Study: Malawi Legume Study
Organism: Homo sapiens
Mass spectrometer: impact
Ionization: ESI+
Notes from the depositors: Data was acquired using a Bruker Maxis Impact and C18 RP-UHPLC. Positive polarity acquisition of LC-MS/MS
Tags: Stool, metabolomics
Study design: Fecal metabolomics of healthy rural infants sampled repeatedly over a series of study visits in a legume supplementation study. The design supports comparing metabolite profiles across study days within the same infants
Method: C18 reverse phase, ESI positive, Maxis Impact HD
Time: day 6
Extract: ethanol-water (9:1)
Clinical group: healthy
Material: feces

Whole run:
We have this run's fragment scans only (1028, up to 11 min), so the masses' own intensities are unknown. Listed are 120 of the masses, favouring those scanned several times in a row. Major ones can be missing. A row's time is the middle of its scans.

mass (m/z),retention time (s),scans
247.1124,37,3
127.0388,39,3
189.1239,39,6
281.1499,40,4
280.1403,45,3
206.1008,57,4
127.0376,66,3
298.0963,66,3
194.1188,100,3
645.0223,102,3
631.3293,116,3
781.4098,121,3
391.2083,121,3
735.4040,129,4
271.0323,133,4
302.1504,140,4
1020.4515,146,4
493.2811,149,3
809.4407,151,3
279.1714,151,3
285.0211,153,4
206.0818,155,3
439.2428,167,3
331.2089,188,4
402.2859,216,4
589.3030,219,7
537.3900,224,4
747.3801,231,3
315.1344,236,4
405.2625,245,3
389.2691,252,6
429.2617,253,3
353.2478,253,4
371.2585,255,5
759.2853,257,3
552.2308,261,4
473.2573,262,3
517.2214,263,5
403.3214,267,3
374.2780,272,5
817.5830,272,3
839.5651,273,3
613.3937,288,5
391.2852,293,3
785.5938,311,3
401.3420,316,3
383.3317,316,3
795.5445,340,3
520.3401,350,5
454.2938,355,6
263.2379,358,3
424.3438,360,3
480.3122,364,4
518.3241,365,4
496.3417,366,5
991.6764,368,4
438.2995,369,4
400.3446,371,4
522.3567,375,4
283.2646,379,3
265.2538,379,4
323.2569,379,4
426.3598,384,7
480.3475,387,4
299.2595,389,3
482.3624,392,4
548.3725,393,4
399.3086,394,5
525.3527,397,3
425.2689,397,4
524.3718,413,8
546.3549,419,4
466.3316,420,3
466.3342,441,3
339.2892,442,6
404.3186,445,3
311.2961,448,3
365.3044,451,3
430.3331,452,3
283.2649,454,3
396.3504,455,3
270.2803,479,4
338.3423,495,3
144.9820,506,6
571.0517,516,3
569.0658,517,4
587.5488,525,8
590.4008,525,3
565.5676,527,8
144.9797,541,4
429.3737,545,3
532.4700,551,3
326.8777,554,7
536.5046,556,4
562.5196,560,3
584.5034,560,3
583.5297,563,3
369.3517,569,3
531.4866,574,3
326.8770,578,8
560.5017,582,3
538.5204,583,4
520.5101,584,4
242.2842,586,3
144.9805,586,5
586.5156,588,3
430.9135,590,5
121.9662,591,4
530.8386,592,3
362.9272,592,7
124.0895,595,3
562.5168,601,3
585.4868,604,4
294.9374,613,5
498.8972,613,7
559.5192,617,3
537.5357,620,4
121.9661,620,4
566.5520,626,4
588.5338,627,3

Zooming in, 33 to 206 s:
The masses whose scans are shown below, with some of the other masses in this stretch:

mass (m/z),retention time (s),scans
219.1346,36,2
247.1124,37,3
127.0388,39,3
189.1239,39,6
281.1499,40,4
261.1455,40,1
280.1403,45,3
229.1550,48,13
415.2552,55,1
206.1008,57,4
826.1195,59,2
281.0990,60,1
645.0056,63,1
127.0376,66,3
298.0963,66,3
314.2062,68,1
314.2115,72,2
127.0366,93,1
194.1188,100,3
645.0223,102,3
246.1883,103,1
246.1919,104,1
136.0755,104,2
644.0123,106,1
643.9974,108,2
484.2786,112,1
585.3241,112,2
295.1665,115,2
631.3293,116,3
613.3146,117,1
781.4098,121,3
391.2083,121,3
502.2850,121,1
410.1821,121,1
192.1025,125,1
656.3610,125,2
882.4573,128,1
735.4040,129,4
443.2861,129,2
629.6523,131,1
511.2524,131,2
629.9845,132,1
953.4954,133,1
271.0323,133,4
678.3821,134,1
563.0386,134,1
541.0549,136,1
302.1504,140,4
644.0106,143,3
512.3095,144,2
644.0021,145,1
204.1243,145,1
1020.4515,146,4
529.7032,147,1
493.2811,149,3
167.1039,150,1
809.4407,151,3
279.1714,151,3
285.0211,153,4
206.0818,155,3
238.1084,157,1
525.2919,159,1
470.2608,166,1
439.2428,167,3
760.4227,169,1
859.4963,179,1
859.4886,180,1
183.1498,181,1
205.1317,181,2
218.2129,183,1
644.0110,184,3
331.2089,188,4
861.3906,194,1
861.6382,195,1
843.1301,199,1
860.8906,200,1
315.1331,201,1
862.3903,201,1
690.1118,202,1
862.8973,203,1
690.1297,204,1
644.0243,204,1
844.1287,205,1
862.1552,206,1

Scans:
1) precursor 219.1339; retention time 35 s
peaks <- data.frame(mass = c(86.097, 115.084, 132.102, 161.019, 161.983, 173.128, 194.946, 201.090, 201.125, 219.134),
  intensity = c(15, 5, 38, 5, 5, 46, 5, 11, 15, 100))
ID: C9H19N2O4+; most likely C9H18N2O4 as [M+H]+. No structure assigned. (p = 0.94).
Annotated peaks:
86.097 C5H12N+
132.102 C6H14NO2+ (loss of C3H5NO2)
173.128 C8H17N2O2+ (loss of CH2O2)
219.134 precursor
Candidates for C9H18N2O4 [M+H]+, with the chance of each:
0.22 Serylleucine, CC(C)CC(NC(=O)C(N)CO)C(=O)O
0.14 CC(C)CC(NC(=O)C(O)CN)C(=O)O
0.64 other

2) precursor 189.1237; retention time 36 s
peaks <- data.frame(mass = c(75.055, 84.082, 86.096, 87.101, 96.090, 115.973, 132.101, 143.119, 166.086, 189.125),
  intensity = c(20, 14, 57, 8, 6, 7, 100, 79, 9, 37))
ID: C8H17N2O3+; most likely C8H16N2O3 as [M+H]+. No structure assigned. (p = 0.97).
Annotated peaks:
75.055 C2H7N2O+
86.096 C5H12N+
132.101 C6H14NO2+ (loss of C2H3NO)
143.119 C7H15N2O+ (loss of CH2O2)
189.125 precursor
Candidates for C8H16N2O3 [M+H]+, with the chance of each:
0.17 Gly-Ile, CCC(C)C(NC(=O)CN)C(=O)O
0.83 other

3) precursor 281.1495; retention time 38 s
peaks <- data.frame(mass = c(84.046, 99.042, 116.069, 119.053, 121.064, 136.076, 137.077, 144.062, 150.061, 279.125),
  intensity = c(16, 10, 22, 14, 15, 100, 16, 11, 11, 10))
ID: C14H21N2O4+; most likely C14H20N2O4 as [M+H]+. No structure assigned. (p = 0.89). Likely class: Carboxylic acids and derivatives.
Annotated peaks:
121.064 C8H9O+
136.076 C8H10NO+
Candidates for C14H20N2O4 [M+H]+, with the chance of each:
0.06 CCCC(NC(=O)C(N)Cc1ccc(O)cc1)C(=O)O (in silico)
0.06 Tyrosyl-Valine, CC(C)C(NC(=O)C(N)Cc1ccc(O)cc1)C(=O)O
0.04 CCCC(N)C(=O)NC(Cc1ccc(O)cc1)C(=O)O
0.84 other

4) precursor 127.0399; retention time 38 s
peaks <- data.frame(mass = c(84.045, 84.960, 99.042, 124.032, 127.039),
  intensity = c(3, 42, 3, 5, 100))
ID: Ion formula probably C6H7O3+. This scan alone may not settle the call.

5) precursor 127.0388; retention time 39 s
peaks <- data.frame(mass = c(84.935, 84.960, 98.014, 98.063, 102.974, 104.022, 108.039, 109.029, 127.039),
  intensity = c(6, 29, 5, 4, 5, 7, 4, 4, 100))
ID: Ion formula probably C6H7O3+.

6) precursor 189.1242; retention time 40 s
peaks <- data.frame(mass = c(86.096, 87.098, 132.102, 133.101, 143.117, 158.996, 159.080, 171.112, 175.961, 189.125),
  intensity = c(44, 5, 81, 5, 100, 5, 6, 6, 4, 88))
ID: C8H17N2O3+; most likely C8H16N2O3 as [M+H]+. No structure assigned. (p = 0.93).
Annotated peaks:
86.096 C5H12N+
132.102 C6H14NO2+ (loss of C2H3NO)
143.117 C7H15N2O+ (loss of CH2O2)
171.112 C8H15N2O2+ (loss of H2O)
189.125 precursor
Candidates for C8H16N2O3 [M+H]+, with the chance of each:
0.15 Gly-Ile, CCC(C)C(NC(=O)CN)C(=O)O
0.12 Gly-Leu, CC(C)CC(NC(=O)CN)C(=O)O
0.73 other

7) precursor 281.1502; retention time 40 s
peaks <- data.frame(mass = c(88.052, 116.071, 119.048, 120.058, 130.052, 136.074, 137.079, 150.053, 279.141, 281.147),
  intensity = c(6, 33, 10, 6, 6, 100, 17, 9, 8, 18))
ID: C14H21N2O4+; most likely C14H20N2O4 as [M+H]+. No structure assigned.

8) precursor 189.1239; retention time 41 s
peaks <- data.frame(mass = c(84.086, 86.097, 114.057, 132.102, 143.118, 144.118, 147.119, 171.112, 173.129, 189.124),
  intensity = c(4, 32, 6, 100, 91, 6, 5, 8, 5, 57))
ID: C8H17N2O3+; most likely C8H16N2O3 as [M+H]+. No structure assigned. (p = 0.91).
Annotated peaks:
86.097 C5H12N+
132.102 C6H14NO2+ (loss of C2H3NO)
143.118 C7H15N2O+ (loss of CH2O2)
171.112 C8H15N2O2+ (loss of H2O)
189.124 precursor
Candidates for C8H16N2O3 [M+H]+, with the chance of each:
0.14 Gly-Ile, CCC(C)C(NC(=O)CN)C(=O)O
0.12 Gly-Leu, CC(C)CC(NC(=O)CN)C(=O)O
0.74 other

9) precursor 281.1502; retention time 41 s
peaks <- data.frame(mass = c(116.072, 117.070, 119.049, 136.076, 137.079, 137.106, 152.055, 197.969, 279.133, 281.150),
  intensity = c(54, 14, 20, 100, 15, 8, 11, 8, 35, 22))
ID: C14H21N2O4+; most likely C14H20N2O4 as [M+H]+. No structure assigned. (p = 0.93).
Annotated peaks:
116.072 C5H10NO2+
117.070 C9H9+
119.049 C8H7O+
136.076 C8H10NO+
281.150 precursor
Candidates for C14H20N2O4 [M+H]+, with the chance of each:
0.11 CCCC(NC(=O)C(N)Cc1ccc(O)cc1)C(=O)O (in silico)
0.09 Tyrosyl-Valine, CC(C)C(NC(=O)C(N)Cc1ccc(O)cc1)C(=O)O
0.03 CCCC(N)C(=O)NC(Cc1ccc(O)cc1)C(=O)O
0.77 other

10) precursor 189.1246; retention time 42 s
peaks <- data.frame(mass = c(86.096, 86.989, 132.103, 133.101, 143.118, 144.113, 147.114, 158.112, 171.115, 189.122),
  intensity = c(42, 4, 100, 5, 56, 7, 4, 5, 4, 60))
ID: C8H17N2O3+; most likely C8H16N2O3 as [M+H]+. No structure assigned. (p = 0.88). Likely class: Carboxylic acids and derivatives. This scan alone may not settle the call.
Annotated peaks:
86.096 C5H12N+
132.103 C6H14NO2+ (loss of C2H3NO)
143.118 C7H15N2O+ (loss of CH2O2)
189.122 precursor
Candidates for C8H16N2O3 [M+H]+, with the chance of each:
0.14 Gly-Ile, CCC(C)C(NC(=O)CN)C(=O)O
0.86 other

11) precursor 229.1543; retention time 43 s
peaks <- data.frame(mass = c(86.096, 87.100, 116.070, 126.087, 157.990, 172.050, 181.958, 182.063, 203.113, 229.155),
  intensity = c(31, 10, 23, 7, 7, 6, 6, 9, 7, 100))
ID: Ion formula probably C11H21N2O3+.

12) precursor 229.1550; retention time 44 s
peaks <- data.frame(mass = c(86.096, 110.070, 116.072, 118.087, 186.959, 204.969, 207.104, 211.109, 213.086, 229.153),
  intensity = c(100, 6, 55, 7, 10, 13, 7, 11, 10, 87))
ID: Low-mass fragments fit 118.087 C5H12NO2+, 86.096 C5H12N+. Formula: undetermined. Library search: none.

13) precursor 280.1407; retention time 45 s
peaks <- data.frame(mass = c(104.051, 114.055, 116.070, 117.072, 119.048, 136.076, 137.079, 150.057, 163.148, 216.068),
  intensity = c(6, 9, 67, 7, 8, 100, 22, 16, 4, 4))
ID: Low-mass fragments fit 116.070 C5H10NO2+, 114.055 C5H8NO2+. Formula: undetermined. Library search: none.

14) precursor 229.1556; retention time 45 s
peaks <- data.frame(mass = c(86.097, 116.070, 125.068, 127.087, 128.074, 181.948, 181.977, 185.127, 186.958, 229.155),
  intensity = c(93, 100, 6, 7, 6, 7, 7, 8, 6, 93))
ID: C11H21N2O3+; most likely C11H20N2O3 as [M+H]+. No structure assigned. (p = 0.85).
Annotated peaks:
86.097 C5H12N+
116.070 C5H10NO2+
127.087 C6H11N2O+
229.155 precursor
Candidates for C11H20N2O3 [M+H]+, with the chance of each:
0.15 H-Ile-Pro-OH, CCC(C)C(N)C(=O)N1CCCC1C(=O)O
0.12 Leucylproline, CC(C)CC(N)C(=O)N1CCCC1C(=O)O
0.73 other

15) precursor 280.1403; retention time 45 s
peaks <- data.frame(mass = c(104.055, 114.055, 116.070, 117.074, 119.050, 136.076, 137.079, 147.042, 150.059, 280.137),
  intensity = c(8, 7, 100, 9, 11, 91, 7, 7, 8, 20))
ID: Low-mass fragments fit 116.070 C5H10NO2+, 114.055 C5H8NO2+. Tentative formulas, best first: C11H22NO7+, score 0.30; C12H26NO2S2+, score 0.10. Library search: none.

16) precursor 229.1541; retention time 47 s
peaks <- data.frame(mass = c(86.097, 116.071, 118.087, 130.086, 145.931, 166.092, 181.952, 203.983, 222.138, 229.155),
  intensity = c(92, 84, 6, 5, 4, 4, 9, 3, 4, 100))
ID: C11H21N2O3+; most likely C11H20N2O3 as [M+H]+. No structure assigned. This scan alone may not settle the call. (p = 0.93).
Annotated peaks:
86.097 C5H12N+
116.071 C5H10NO2+
118.087 C5H12NO2+
130.086 C6H12NO2+ (loss of C5H9NO)
229.155 precursor
Candidates for C11H20N2O3 [M+H]+, with the chance of each:
0.09 H-Ile-Pro-OH, CCC(C)C(N)C(=O)N1CCCC1C(=O)O
0.07 Leucylproline, CC(C)CC(N)C(=O)N1CCCC1C(=O)O
0.84 other

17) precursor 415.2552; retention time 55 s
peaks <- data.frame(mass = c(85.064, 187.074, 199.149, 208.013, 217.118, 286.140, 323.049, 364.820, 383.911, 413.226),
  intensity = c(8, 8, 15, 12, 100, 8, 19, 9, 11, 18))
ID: Ion formula probably C19H35N4O6+. (p = 0.52).
Annotated peaks:
85.064 C5H9O+
199.149 C15H19+
217.118 C9H17N2O4+
286.140 C12H20N3O5+

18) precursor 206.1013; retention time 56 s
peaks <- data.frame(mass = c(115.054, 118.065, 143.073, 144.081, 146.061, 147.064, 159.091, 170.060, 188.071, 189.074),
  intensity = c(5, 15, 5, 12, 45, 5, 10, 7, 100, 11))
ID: Low-mass fragments fit 144.081 C10H10N+, 118.065 C8H8N+. Formula: undetermined. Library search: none.

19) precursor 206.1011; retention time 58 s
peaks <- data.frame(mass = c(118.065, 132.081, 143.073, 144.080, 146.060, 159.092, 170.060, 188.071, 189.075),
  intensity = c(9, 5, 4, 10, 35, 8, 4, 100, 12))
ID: Low-mass fragments fit 144.080 C10H10N+, 118.065 C8H8N+. Formula: undetermined. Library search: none.

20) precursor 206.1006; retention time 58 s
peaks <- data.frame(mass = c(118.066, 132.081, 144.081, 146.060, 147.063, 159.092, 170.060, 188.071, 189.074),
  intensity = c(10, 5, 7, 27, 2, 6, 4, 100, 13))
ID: Low-mass fragments fit 144.081 C10H10N+, 132.081 C9H10N+, 118.066 C8H8N+. Formula: undetermined. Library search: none.

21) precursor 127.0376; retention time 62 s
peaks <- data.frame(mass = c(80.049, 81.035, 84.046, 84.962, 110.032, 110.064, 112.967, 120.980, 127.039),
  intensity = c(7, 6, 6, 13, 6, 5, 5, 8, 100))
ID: Reads as inorganic or metal-containing ion. This scan alone may not settle the call. (p = 0.55)

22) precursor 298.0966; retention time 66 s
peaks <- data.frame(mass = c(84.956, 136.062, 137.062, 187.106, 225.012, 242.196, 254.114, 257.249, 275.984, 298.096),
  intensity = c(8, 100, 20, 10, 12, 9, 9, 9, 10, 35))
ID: [M+H]+ of C11H15N5O3S; a weak lead is 5'-methylthioadenosine, CSCC1OC(n2cnc3c(N)ncnc32)C(O)C1O or something close to it. This scan alone may not settle the call. (p = 0.52).
Annotated peaks:
136.062 C5H6N5+
137.062 C5H13O2S+
298.096 precursor
Candidates for C11H15N5O3S [M+H]+, with the chance of each:
0.24 5'-methylthioadenosine, CSCC1OC(n2cnc3c(N)ncnc32)C(O)C1O
0.08 CSC1C(O)C(CO)OC1n1cnc2c(N)ncnc21
0.03 2-(6-aminopurin-9-yl)-5-(2-sulfanylethyl)oxolane-3,4-diol, Nc1ncnc2c1ncn2C1OC(CCS)C(O)C1O
0.65 other

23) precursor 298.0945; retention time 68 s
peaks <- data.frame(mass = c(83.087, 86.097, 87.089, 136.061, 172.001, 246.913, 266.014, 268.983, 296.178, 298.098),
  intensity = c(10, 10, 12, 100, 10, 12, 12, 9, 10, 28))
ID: Low-mass fragments fit 86.097 C5H12N+, 83.087 C6H11+. Formula: undetermined. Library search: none.

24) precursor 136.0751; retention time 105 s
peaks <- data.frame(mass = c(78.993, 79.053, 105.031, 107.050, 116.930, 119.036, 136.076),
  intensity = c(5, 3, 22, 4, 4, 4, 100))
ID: Ion formula C8H10NO+; adduct and structure open. This scan alone may not settle the call.

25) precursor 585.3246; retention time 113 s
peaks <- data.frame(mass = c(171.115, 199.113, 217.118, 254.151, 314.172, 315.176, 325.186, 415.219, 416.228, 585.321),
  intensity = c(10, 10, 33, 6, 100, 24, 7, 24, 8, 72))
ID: C26H45N6O9+; most likely C26H44N6O9 as [M+H]+. No structure assigned. (p = 0.91).
Annotated peaks:
199.113 C14H15O+
217.118 C9H17N2O4+
254.151 C12H20N3O3+
314.172 C14H24N3O5+
415.219 C18H31N4O7+
416.228 C20H34NO8+
585.321 precursor
Candidates for C26H44N6O9 [M+H]+, with the chance of each:
0.15 CC(N)C(=O)NC(C(=O)NC(C(=O)N1CCCC1C(=O)N1CCCC1C(=O)NC(C(=O)O)C(C)O)C(C)O)C(C)C (in silico)
0.85 other

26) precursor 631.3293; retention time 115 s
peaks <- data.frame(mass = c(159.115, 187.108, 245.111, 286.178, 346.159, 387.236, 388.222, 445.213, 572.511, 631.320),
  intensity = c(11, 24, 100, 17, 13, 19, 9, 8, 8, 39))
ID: C27H47N6O11+; most likely C27H46N6O11 as [M+H]+. No structure assigned. This scan alone may not settle the call. (p = 0.80).
Annotated peaks:
187.108 C8H15N2O3+
245.111 C8H15N5O4+•
445.213 C15H33N4O11+

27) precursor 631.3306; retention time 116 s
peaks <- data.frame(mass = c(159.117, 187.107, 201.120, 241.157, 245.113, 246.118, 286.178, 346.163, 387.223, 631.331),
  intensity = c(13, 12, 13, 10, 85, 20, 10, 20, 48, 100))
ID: C27H47N6O11+; most likely C27H46N6O11 as [M+H]+. No structure assigned. (p = 0.81).
Annotated peaks:
159.117 C12H15+
187.107 C8H15N2O3+
241.157 C15H19N3+•
631.331 precursor

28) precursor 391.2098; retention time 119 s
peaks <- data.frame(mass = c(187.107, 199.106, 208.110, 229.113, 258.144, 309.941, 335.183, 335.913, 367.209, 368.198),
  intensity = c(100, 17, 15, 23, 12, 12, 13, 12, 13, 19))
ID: Formula: undetermined. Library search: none.

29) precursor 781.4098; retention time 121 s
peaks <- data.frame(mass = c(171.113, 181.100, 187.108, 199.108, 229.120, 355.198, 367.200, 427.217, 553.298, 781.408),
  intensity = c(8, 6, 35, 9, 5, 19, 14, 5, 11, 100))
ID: Ion formula probably C35H57N8O12+. (p = 0.59).
Annotated peaks:
171.113 C8H15N2O2+
187.108 C8H15N2O3+
199.108 C9H15N2O3+
229.120 C11H13N6+
781.408 precursor

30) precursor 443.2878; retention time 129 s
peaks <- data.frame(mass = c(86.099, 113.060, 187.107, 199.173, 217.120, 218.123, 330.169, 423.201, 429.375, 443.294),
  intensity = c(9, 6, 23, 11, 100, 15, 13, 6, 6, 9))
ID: Ion formula probably C21H39N4O6+. This scan alone may not settle the call. (p = 0.75).
Annotated peaks:
113.060 C6H9O2+
187.107 C8H15N2O3+
217.120 C12H15N3O+•

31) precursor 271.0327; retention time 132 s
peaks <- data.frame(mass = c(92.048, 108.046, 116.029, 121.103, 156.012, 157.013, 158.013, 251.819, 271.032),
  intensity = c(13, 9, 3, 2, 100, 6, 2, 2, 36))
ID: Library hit: sulfamethizole; C9H10N4O2S2; [M+H]+; Cc1nnc(NS(=O)(=O)c2ccc(N)cc2)s1.
Annotated peaks:
156.012 C6H6NO2S+ from *S(=O)(=O)c1ccc(N)cc1
271.032 precursor

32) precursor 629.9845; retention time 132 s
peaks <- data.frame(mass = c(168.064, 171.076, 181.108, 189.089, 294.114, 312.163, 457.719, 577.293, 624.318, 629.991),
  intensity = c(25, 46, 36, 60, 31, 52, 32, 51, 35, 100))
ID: Low-mass fragments fit 171.076 C7H11N2O3+. Formula: undetermined. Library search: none.

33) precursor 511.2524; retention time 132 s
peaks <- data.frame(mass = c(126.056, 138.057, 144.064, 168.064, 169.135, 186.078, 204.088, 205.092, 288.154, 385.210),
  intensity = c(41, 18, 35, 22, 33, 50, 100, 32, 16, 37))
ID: Low-mass fragments fit 126.056 C6H8NO2+. Formula: undetermined. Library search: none.

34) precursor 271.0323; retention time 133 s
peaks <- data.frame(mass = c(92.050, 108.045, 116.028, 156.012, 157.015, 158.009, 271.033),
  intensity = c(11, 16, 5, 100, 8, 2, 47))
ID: [M+H]+, C9H10N4O2S2, Cc1nnc(NS(=O)(=O)c2ccc(N)cc2)s1, sulfamethizole [level 2].
Annotated peaks:
92.050 C6H6N+ from *c1ccc(N)cc1
108.045 C6H6NO+
116.028 C3H6N3S+
156.012 C6H6NO2S+ from *S(=O)(=O)c1ccc(N)cc1
158.009 C6H8NS2+
271.033 precursor

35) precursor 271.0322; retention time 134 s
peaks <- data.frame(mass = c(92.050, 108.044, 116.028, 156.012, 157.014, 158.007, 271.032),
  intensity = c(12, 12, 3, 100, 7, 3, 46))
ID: Putatively sulfamethizole (C9H10N4O2S2, [M+H]+): Cc1nnc(NS(=O)(=O)c2ccc(N)cc2)s1.
Annotated peaks:
92.050 C6H6N+ from *c1ccc(N)cc1
108.044 C6H6NO+
116.028 C3H6N3S+
156.012 C6H6NO2S+ from *S(=O)(=O)c1ccc(N)cc1
271.032 precursor

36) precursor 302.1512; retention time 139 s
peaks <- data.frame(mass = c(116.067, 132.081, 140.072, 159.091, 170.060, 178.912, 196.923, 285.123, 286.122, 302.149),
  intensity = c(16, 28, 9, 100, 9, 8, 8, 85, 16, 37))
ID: Ion formula C16H20N3O3+; adduct and structure open.

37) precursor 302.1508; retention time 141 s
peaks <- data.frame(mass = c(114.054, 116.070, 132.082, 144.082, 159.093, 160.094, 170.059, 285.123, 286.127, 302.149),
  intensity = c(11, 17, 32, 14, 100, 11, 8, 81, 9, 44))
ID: C16H19N3O3, [M+H]+: trp-pro or an isomer (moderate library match). NC(Cc1c[nH]c2ccccc12)C(=O)N1CCCC1C(=O)O.
Annotated peaks:
132.082 C9H10N+
144.082 C10H10N+
159.093 C10H11N2+
170.059 C11H8NO+
285.123 C16H17N2O3+ (loss of NH3)
302.149 precursor

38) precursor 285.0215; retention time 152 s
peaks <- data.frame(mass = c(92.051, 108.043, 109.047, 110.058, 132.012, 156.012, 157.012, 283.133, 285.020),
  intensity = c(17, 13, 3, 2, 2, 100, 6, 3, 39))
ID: C10H9ClN4O2S, seen as [M+H]+. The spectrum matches Sulfachloropyridazine, Nc1ccc(S(=O)(=O)Nc2ccc(Cl)nn2)cc1 (MSI level 2). The isomer Sulfaclozine (Nc1ccc(S(=O)(=O)Nc2cncc(Cl)n2)cc1) fits about as well.
Annotated peaks:
156.012 C6H6NO2S+
285.020 precursor

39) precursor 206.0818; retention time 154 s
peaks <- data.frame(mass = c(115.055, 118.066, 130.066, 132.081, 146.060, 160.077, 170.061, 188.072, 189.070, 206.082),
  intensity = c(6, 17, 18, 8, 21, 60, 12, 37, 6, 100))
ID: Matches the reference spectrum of Indolelactic acid. Formula C11H11NO3, ion [M+H]+, structure O=C(O)C(O)Cc1c[nH]c2ccccc12.
Annotated peaks:
115.055 C9H7+ (loss of C2H5NO3)
118.066 C8H8N+ from *c1c[nH]c2ccccc12
130.066 C9H8N+ indolylmethyl (quinolinium)
132.081 C9H10N+ from *Cc1c[nH]c2ccccc12
146.060 C9H8NO+ (loss of C2H4O2)
160.077 C10H10NO+ (loss of CH2O2)
170.061 C11H8NO+ (loss of 2 H2O)
188.072 C11H10NO2+ (loss of H2O)
206.082 precursor

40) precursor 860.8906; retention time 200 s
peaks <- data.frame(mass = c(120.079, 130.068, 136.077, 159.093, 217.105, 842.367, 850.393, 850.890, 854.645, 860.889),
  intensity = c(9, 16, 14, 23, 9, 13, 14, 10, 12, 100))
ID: Low-mass fragments fit 136.077 C8H10NO+. Formula: undetermined. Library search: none.

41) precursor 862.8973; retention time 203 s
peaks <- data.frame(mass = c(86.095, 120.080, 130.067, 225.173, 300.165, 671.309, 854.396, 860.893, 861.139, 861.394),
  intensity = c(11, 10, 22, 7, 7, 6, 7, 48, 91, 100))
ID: Low-mass fragments fit 86.095 C5H12N+. Formula: undetermined. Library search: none.

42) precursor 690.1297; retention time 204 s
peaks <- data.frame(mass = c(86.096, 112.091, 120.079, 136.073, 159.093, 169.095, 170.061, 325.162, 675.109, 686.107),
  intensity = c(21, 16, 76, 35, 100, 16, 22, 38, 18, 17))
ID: Low-mass fragments fit 86.096 C5H12N+. Formula: undetermined. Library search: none.

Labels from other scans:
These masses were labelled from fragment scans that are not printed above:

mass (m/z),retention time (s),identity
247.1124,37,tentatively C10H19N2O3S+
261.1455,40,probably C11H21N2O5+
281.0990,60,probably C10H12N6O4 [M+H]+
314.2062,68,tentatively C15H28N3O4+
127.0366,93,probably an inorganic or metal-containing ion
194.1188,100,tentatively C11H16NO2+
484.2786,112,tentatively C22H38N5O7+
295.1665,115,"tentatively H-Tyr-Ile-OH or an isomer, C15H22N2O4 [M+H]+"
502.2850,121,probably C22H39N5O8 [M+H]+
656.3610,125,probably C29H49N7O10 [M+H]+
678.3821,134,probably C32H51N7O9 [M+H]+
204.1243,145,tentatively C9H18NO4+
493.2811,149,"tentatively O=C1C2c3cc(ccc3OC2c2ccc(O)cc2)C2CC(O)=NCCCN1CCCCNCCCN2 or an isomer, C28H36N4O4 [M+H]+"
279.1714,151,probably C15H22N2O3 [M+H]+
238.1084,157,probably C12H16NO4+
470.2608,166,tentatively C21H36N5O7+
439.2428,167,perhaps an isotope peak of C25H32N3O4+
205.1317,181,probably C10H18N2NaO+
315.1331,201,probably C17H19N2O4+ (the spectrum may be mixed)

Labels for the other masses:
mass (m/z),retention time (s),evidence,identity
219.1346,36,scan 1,probably C9H18N2O4 [M+H]+
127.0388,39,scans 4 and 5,tentatively C6H7O3+
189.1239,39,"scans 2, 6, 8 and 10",probably C8H16N2O3 [M+H]+
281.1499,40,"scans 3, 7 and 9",probably C14H20N2O4 [M+H]+
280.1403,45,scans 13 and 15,no label
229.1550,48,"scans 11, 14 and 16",probably C11H20N2O3 [M+H]+
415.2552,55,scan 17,tentatively C19H35N4O6+
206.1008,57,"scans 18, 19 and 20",no label
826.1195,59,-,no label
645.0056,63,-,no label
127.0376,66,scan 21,probably an inorganic or metal-containing ion
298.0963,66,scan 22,"tentatively 5'-methylthioadenosine or an isomer, C11H15N5O3S [M+H]+"
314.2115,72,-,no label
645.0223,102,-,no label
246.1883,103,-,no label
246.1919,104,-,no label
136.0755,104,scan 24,probably C8H10NO+
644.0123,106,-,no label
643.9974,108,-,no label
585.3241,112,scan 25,probably C26H44N6O9 [M+H]+
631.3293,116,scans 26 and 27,probably C27H46N6O11 [M+H]+
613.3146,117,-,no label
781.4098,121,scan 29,tentatively C35H57N8O12+
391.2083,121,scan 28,no label
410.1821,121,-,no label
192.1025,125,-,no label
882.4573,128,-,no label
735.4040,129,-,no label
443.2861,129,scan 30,tentatively C21H39N4O6+
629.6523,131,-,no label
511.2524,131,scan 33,no label
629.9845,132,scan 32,no label
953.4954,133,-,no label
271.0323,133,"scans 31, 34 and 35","putatively sulfamethizole, C9H10N4O2S2 [M+H]+, often an added standard"
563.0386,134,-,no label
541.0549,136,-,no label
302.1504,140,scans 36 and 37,"tentatively trp-pro or an isomer, C16H19N3O3 [M+H]+"
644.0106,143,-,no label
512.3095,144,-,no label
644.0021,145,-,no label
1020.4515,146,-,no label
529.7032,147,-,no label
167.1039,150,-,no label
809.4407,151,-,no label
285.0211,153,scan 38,"putatively Sulfachloropyridazine or an isomer, C10H9ClN4O2S [M+H]+, often an added standard"
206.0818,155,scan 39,"putatively Indolelactic acid, C11H11NO3 [M+H]+"
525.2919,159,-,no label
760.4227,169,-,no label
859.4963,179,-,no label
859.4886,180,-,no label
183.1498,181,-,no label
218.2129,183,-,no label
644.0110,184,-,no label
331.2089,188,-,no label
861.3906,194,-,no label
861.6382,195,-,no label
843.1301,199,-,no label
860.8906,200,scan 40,no label
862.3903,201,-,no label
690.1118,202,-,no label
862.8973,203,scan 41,no label
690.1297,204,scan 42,no label
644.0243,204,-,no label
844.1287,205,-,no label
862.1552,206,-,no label